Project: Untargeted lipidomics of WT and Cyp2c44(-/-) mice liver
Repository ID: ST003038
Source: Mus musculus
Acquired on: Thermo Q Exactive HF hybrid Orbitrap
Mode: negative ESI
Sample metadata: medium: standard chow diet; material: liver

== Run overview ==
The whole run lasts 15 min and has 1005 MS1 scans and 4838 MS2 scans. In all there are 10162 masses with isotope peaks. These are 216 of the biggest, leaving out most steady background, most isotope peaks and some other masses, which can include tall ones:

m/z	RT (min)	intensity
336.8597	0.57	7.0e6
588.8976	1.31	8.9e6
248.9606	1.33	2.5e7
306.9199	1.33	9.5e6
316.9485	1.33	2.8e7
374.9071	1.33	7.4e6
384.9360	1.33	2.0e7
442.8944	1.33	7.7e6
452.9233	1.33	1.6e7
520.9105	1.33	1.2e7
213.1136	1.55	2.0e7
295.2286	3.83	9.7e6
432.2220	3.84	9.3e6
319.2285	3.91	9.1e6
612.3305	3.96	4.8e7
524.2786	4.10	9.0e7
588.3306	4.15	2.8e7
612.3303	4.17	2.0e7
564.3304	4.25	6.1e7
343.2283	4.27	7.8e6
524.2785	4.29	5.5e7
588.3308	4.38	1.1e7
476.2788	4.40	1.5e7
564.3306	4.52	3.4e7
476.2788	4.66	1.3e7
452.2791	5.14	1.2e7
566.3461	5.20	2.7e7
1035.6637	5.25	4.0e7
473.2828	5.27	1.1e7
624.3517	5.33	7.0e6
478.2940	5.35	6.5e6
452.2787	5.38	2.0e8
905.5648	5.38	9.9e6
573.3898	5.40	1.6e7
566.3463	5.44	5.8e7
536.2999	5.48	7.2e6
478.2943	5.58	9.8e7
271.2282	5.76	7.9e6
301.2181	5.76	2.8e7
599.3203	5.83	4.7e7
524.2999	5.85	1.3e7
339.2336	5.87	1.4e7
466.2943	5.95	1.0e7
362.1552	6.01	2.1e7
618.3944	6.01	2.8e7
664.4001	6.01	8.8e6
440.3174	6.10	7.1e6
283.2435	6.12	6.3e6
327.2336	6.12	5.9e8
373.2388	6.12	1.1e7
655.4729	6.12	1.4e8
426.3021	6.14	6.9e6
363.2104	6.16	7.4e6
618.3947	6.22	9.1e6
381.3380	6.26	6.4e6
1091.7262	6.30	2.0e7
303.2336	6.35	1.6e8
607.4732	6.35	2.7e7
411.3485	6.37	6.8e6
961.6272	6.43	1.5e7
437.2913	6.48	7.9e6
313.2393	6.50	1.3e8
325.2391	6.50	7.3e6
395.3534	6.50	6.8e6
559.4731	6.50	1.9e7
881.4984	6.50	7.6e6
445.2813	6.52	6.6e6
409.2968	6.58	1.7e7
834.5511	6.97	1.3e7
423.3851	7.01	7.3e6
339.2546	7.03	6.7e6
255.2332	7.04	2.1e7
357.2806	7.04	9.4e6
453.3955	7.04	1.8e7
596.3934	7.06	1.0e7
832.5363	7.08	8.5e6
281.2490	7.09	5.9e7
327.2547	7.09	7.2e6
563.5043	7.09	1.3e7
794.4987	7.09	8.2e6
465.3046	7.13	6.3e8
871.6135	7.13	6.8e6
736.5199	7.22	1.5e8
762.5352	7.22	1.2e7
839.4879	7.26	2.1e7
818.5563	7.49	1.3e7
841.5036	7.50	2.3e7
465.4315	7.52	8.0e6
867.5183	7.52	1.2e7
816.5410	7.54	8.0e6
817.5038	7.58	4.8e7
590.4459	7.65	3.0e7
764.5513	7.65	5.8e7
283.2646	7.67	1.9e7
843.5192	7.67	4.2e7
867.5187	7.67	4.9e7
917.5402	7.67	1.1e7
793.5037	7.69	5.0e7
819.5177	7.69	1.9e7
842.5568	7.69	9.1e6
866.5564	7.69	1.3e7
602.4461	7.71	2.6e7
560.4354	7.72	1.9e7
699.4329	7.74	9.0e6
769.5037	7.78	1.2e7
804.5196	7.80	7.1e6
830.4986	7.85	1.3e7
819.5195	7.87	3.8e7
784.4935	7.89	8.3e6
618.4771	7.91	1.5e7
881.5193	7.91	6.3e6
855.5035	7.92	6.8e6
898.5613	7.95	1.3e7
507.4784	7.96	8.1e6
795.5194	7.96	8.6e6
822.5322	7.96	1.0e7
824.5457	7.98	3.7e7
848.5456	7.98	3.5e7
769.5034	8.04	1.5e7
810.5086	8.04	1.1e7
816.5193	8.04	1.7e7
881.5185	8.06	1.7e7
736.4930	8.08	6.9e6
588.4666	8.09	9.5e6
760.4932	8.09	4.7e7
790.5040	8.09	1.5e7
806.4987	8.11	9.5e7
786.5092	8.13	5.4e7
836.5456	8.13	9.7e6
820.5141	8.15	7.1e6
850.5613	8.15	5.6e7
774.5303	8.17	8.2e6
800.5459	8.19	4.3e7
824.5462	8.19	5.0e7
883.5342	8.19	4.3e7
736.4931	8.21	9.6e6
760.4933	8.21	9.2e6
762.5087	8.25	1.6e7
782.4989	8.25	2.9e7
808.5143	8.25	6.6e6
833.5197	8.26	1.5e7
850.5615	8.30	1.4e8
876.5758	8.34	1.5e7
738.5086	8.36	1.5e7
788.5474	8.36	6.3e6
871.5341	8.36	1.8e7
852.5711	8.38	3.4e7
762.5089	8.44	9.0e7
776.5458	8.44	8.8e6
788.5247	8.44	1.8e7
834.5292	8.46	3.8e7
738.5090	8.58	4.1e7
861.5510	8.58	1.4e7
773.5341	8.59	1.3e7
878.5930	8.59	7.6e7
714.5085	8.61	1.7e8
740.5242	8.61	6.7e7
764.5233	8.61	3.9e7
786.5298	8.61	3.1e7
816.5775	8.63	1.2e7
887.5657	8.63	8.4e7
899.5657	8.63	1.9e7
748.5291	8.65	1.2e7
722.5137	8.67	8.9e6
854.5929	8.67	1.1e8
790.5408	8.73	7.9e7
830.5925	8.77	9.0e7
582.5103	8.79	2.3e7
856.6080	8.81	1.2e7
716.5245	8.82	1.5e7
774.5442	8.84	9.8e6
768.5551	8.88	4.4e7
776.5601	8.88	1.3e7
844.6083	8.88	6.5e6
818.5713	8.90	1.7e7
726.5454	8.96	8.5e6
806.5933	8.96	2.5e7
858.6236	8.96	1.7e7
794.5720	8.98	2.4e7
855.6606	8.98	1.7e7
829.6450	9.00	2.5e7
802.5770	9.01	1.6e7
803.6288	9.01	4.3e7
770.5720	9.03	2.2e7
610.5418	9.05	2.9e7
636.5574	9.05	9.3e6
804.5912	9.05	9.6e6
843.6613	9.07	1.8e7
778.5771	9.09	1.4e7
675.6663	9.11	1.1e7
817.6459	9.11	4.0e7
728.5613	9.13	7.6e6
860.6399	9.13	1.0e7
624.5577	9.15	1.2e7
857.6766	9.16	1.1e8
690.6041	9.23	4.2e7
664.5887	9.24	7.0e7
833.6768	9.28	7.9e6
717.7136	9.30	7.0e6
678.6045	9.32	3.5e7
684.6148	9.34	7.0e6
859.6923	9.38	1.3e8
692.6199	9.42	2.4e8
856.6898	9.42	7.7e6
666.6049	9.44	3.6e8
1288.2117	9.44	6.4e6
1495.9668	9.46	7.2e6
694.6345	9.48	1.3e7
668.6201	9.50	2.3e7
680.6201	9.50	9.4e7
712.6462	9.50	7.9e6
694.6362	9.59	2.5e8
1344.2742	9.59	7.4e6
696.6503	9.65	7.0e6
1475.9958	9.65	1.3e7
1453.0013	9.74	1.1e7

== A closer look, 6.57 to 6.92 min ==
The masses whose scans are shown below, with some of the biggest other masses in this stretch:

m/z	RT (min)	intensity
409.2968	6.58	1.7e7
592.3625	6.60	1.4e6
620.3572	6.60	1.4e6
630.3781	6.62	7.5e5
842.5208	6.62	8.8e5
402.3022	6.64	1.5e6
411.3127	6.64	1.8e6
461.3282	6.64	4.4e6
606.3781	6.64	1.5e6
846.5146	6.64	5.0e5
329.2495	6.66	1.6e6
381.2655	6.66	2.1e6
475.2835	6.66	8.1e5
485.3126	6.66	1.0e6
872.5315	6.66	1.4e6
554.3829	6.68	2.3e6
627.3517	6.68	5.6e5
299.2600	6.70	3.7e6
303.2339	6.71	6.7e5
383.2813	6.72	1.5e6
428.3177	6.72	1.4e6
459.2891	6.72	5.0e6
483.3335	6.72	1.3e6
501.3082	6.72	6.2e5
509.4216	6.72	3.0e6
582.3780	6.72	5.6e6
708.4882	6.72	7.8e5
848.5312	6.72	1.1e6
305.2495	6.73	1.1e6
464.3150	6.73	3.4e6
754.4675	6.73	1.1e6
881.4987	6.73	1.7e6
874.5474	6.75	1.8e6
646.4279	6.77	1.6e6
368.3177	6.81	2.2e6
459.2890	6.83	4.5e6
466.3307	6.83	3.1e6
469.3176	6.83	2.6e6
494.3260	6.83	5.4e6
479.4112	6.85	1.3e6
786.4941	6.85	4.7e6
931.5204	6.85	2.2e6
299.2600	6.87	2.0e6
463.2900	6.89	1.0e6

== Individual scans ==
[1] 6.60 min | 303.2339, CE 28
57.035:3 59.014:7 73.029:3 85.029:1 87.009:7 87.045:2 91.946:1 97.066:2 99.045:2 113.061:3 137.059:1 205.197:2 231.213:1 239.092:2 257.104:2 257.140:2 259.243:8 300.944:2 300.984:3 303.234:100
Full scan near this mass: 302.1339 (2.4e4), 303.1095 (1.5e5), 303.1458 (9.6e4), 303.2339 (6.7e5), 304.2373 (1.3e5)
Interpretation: C20H31O2-; most likely C20H32O2 as [M-H]-. No structure assigned.
Fragment ions: 57.035: C3H5O- | 59.014: C2H3O2- | 73.029: C3H5O2- | 85.029: C4H5O2- | 87.045: C4H7O2- | 97.066: C6H9O- | 99.045: C5H7O2- | 113.061: C6H9O2- (loss of C14H22) | 205.197: C15H25- (loss of C5H6O2) | 259.243: C19H31- (loss of CO2) | 303.234: C20H31O2- (precursor)

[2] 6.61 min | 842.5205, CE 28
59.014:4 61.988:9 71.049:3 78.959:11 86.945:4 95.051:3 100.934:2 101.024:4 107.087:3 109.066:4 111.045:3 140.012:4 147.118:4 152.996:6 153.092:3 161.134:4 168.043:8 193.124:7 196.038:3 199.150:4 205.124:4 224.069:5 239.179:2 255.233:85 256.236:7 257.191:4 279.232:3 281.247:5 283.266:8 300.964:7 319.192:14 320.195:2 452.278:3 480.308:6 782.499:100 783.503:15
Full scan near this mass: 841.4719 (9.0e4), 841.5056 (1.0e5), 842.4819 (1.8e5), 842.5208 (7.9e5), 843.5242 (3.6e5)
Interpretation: Best ion formula, uncertain: C44H77NO12P-.
Fragment ions: 78.959: O3P- | 140.012: C2H7NO4P- | 147.118: C11H15- | 152.996: C3H6O5P- | 168.043: C4H11NO4P- | 193.124: C12H17O2- | 255.233: C16H31O2- | 319.192: C19H27O4- | 480.308: C23H47NO7P- | 782.499: C42H73NO10P- (loss of C2H4O2)

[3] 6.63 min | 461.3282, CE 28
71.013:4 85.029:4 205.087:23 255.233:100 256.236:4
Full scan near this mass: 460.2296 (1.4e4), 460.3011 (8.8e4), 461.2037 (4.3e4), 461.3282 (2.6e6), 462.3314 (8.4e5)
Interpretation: Best ion formula, uncertain: C28H45O5-.
Fragment ions: 85.029: C4H5O2- | 205.087: C12H13O3- | 255.233: C16H31O2-

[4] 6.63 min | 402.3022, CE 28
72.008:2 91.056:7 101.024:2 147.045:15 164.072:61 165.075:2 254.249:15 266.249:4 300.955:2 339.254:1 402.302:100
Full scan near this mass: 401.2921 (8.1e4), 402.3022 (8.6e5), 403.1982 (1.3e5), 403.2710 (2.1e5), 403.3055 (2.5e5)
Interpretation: Ion formula C25H40NO3-; adduct and structure open.
Fragment ions: 91.056: C7H7- | 147.045: C9H7O2- | 164.072: C9H10NO2- | 254.249: C16H32NO- (loss of C9H8O2) | 266.249: C17H32NO- (loss of C8H8O2) | 402.302: C25H40NO3- (precursor)

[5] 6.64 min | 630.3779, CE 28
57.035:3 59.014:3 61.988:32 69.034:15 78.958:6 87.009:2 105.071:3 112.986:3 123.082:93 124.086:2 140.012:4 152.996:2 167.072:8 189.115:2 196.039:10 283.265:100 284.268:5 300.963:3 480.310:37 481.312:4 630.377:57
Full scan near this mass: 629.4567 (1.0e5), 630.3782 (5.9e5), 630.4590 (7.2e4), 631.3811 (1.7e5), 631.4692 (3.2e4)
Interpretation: Small ions: 167.072 C9H11O3-, 123.082 C8H11O-.

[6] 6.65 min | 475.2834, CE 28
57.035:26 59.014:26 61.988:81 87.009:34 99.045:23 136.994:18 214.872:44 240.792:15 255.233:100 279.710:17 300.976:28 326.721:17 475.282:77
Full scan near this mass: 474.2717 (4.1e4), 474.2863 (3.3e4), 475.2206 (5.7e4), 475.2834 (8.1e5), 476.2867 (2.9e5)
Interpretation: Best ion formula, uncertain: C25H44ClO6-. Another ion of the same compound would help confirm this.

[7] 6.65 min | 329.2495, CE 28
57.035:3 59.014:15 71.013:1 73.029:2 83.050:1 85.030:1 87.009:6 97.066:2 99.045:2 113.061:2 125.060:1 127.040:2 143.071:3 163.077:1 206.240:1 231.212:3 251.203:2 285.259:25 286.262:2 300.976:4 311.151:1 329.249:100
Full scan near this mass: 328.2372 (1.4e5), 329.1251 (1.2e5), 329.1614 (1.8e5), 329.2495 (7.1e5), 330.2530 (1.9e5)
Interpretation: Best ion formula, uncertain: C22H33O2-. Possibly formed in the source.
Fragment ions: 57.035: C3H5O- | 59.014: C2H3O2- | 73.029: C3H5O2- | 83.050: C5H7O- | 85.030: C4H5O2- | 97.066: C6H9O- | 99.045: C5H7O2- | 113.061: C6H9O2- | 125.060: C7H9O2- | 163.077: C10H11O2- (loss of C12H22) | 231.212: C17H27- (loss of C5H6O2) | 251.203: C16H27O2- (loss of C6H6) | 285.259: C21H33- (loss of CO2) | 329.249: C22H33O2- (precursor)

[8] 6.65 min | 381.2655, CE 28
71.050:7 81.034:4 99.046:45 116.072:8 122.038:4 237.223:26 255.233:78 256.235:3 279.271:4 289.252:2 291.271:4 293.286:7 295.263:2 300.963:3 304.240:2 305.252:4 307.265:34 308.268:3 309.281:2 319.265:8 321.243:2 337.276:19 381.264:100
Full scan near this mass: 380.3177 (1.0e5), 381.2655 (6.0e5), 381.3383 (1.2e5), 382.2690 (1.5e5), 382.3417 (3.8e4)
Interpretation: C22H37O5-; most likely C22H38O5 as [M-H]-. No structure assigned.
Fragment ions: 71.050: C4H7O- | 81.034: C5H5O- | 99.046: C5H7O2- | 237.223: C16H29O- (loss of C6H8O4) | 255.233: C16H31O2- (loss of C6H6O3) | 291.271: C20H35O- (loss of C2H2O4) | 293.286: C20H37O- (loss of C2O4) | 307.265: C20H35O2- (loss of C2H2O3) | 319.265: C21H35O2- (loss of CH2O3) | 337.276: C21H37O3- (loss of CO2) | 381.264: C22H37O5- (precursor)

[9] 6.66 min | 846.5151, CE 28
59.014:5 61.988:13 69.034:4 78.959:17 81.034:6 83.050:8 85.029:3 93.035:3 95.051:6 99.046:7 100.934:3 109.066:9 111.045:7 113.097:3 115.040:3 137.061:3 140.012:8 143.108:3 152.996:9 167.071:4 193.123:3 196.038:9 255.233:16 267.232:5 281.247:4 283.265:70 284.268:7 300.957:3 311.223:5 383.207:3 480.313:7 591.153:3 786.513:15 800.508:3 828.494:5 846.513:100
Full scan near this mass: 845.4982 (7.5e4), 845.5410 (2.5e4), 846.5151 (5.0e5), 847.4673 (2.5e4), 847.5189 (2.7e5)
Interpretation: Best ion formula, uncertain: C43H77NO13P-. Another ion of the same compound would help confirm this.
Fragment ions: 59.014: C2H3O2- | 69.034: C4H5O- | 78.959: O3P- | 81.034: C5H5O- | 83.050: C5H7O- | 93.035: C6H5O- | 95.051: C6H7O- | 99.046: C5H7O2- | 109.066: C7H9O- | 111.045: C6H7O2- | 113.097: C7H13O- | 137.061: C8H9O2- | 140.012: C2H7NO4P- | 143.108: C8H15O2- | 152.996: C3H6O5P- | 167.071: C9H11O3- | 193.123: C12H17O2- | 196.038: C5H11NO5P- | 255.233: C16H31O2- | 267.232: C17H31O2- | 283.265: C18H35O2- | 311.223: C18H31O4- | 383.207: C20H31O7- | 800.508: C42H75NO11P- (loss of CH2O2) | 846.513: C43H77NO13P- (precursor)

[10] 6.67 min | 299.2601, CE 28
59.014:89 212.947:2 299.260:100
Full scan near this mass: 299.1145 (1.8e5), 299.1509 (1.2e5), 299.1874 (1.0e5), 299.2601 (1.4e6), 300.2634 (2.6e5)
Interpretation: Ion formula C18H35O3-; adduct and structure open. Class: Fatty Acyls. This scan alone may not settle the call.
Fragment ions: 59.014: C2H3O2- | 299.260: C18H35O3- (precursor)

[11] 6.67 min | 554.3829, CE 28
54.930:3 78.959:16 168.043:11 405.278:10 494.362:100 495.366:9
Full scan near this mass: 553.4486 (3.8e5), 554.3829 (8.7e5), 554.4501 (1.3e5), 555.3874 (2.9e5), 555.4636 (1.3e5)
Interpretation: Ion formula C27H57NO8P-; adduct and structure open.
Fragment ions: 78.959: O3P- | 168.043: C4H11NO4P- | 405.278: C21H42O5P- (loss of C6H15NO3) | 494.362: C25H53NO6P- (loss of C2H4O2)

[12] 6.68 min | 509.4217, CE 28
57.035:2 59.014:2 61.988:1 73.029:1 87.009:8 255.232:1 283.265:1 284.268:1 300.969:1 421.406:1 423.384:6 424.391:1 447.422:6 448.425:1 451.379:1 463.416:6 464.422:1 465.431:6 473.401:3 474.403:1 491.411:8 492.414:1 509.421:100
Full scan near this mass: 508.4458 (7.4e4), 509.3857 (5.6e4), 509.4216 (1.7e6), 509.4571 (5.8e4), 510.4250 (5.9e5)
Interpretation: Ion formula C31H57O5-; adduct and structure open.
Fragment ions: 57.035: C3H5O- | 59.014: C2H3O2- | 73.029: C3H5O2- | 87.009: C3H3O3- | 255.232: C16H31O2- | 283.265: C18H35O2- | 421.406: C28H53O2- (loss of C3H4O3) | 423.384: C27H51O3- (loss of C4H6O2) | 447.422: C30H55O2- (loss of CH2O3) | 451.379: C28H51O4- (loss of C3H6O) | 463.416: C30H55O3- (loss of CH2O2) | 465.431: C30H57O3- (loss of CO2) | 473.401: C31H53O3- (loss of 2 H2O) | 491.411: C31H55O4- (loss of H2O) | 509.421: C31H57O5- (precursor)

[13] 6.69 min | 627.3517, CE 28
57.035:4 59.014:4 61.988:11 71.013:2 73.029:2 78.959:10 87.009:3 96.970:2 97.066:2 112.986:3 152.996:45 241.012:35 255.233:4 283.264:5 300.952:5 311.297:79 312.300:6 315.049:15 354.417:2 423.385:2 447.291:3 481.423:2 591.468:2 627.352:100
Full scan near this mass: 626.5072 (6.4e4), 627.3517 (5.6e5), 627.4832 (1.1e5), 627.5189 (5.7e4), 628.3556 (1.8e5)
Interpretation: [M-H]- of LPI 20:0, C29H57O12P (rule-based lipid annotation).
Fragment ions: 57.035: C3H5O- | 59.014: C2H3O2- | 78.959: O3P- | 152.996: C3H6O5P- | 241.012: C6H10O8P- | 255.233: C16H31O2- | 283.264: C18H35O2- | 311.297: C20H39O2- | 315.049: C9H16O10P- | 627.352: C29H56O12P- (precursor)

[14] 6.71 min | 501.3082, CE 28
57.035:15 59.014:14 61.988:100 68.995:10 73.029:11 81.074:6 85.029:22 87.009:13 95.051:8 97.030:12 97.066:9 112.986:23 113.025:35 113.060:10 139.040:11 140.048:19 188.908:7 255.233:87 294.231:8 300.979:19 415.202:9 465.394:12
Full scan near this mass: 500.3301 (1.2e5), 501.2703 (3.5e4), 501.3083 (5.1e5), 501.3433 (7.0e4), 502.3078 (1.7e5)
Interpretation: Small ions: 139.040 C7H7O3-, 113.025 C5H5O3-, 97.066 C6H9O-, 97.030 C5H5O2-, 95.051 C6H7O-, 87.009 C3H3O3-, 85.029 C4H5O2-, 59.014 C2H3O2-, 57.035 C3H5O-.

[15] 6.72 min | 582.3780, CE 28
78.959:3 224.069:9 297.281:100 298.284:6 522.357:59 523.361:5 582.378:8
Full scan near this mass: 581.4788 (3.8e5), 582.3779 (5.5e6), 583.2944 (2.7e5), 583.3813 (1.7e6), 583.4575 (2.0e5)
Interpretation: lysophosphatidylcholine; LPC 19:0; C27H56NO7P; [M+HCOO]-.
Fragment ions: 224.069: C7H15NO5P- | 297.281: C19H37O2- | 522.357: C26H53NO7P- (loss of C2H4O2) | 582.378: C28H57NO9P- (precursor)

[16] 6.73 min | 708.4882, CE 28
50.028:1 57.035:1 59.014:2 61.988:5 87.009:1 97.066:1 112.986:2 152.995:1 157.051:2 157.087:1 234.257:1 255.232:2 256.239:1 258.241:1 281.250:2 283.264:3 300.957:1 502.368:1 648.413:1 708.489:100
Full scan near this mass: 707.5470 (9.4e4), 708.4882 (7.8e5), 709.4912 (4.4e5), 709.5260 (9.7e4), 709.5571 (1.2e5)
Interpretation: Small ions: 97.066 C6H9O-, 87.009 C3H3O3-, 59.014 C2H3O2-, 57.035 C3H5O-.

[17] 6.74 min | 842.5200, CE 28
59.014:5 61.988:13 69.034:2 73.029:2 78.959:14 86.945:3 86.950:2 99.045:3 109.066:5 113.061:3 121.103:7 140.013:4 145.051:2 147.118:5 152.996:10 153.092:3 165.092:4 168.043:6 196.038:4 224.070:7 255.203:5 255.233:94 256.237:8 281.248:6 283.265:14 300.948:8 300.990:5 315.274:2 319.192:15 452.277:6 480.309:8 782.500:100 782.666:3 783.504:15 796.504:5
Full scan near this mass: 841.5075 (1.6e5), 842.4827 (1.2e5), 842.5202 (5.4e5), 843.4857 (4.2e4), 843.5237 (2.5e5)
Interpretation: Best ion formula, uncertain: C44H77NO12P-.
Fragment ions: 59.014: C2H3O2- | 78.959: O3P- | 109.066: C7H9O- | 121.103: C9H13- | 147.118: C11H15- | 152.996: C3H6O5P- | 168.043: C4H11NO4P- | 196.038: C5H11NO5P- | 224.070: C7H15NO5P- | 255.233: C16H31O2- | 283.265: C18H35O2- | 319.192: C19H27O4- | 480.309: C23H47NO7P- | 782.500: C42H73NO10P- (loss of C2H4O2)

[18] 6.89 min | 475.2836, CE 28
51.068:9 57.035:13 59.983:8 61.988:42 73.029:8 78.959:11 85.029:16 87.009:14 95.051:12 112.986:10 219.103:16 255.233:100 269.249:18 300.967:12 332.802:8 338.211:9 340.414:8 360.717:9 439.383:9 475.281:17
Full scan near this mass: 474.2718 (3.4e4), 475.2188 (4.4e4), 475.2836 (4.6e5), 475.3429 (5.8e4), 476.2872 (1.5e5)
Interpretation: Small ions: 95.051 C6H7O-, 87.009 C3H3O3-, 85.029 C4H5O2-, 57.035 C3H5O-.

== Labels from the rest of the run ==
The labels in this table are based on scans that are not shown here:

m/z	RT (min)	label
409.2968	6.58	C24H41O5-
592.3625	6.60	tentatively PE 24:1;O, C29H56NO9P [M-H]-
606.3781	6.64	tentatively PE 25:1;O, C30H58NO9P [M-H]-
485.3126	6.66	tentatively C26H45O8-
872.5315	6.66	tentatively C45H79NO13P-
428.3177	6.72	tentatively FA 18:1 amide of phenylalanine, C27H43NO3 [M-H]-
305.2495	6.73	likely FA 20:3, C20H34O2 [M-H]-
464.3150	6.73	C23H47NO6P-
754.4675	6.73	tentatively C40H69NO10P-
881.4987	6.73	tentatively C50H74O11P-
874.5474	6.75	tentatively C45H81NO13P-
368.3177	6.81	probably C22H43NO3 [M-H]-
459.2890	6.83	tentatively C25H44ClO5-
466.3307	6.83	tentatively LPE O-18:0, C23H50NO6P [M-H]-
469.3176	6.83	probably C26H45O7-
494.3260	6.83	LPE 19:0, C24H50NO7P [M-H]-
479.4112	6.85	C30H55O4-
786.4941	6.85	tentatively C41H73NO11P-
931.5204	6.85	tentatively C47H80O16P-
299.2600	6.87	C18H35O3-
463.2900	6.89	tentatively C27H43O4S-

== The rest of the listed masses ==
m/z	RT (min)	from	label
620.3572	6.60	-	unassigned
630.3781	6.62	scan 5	unassigned
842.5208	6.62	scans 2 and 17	tentatively C44H77NO12P-
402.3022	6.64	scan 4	C25H40NO3-
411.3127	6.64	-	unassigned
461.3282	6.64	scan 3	tentatively C28H45O5-
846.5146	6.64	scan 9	tentatively C43H77NO13P-
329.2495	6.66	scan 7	tentatively C22H33O2-
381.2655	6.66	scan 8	probably C22H38O5 [M-H]-
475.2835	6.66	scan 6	tentatively C25H44ClO6-
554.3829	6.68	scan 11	C27H57NO8P-
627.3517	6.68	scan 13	LPI 20:0, C29H57O12P [M-H]-
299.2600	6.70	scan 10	probably C18H35O3-
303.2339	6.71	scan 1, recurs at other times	probably C20H32O2 [M-H]- (perhaps background, or a peak's tail)
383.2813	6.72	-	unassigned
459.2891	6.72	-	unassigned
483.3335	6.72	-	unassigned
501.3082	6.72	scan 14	unassigned
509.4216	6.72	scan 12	C31H57O5-
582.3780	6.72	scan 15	LPC 19:0, C27H56NO7P [M+HCOO]-
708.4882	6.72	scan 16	unassigned
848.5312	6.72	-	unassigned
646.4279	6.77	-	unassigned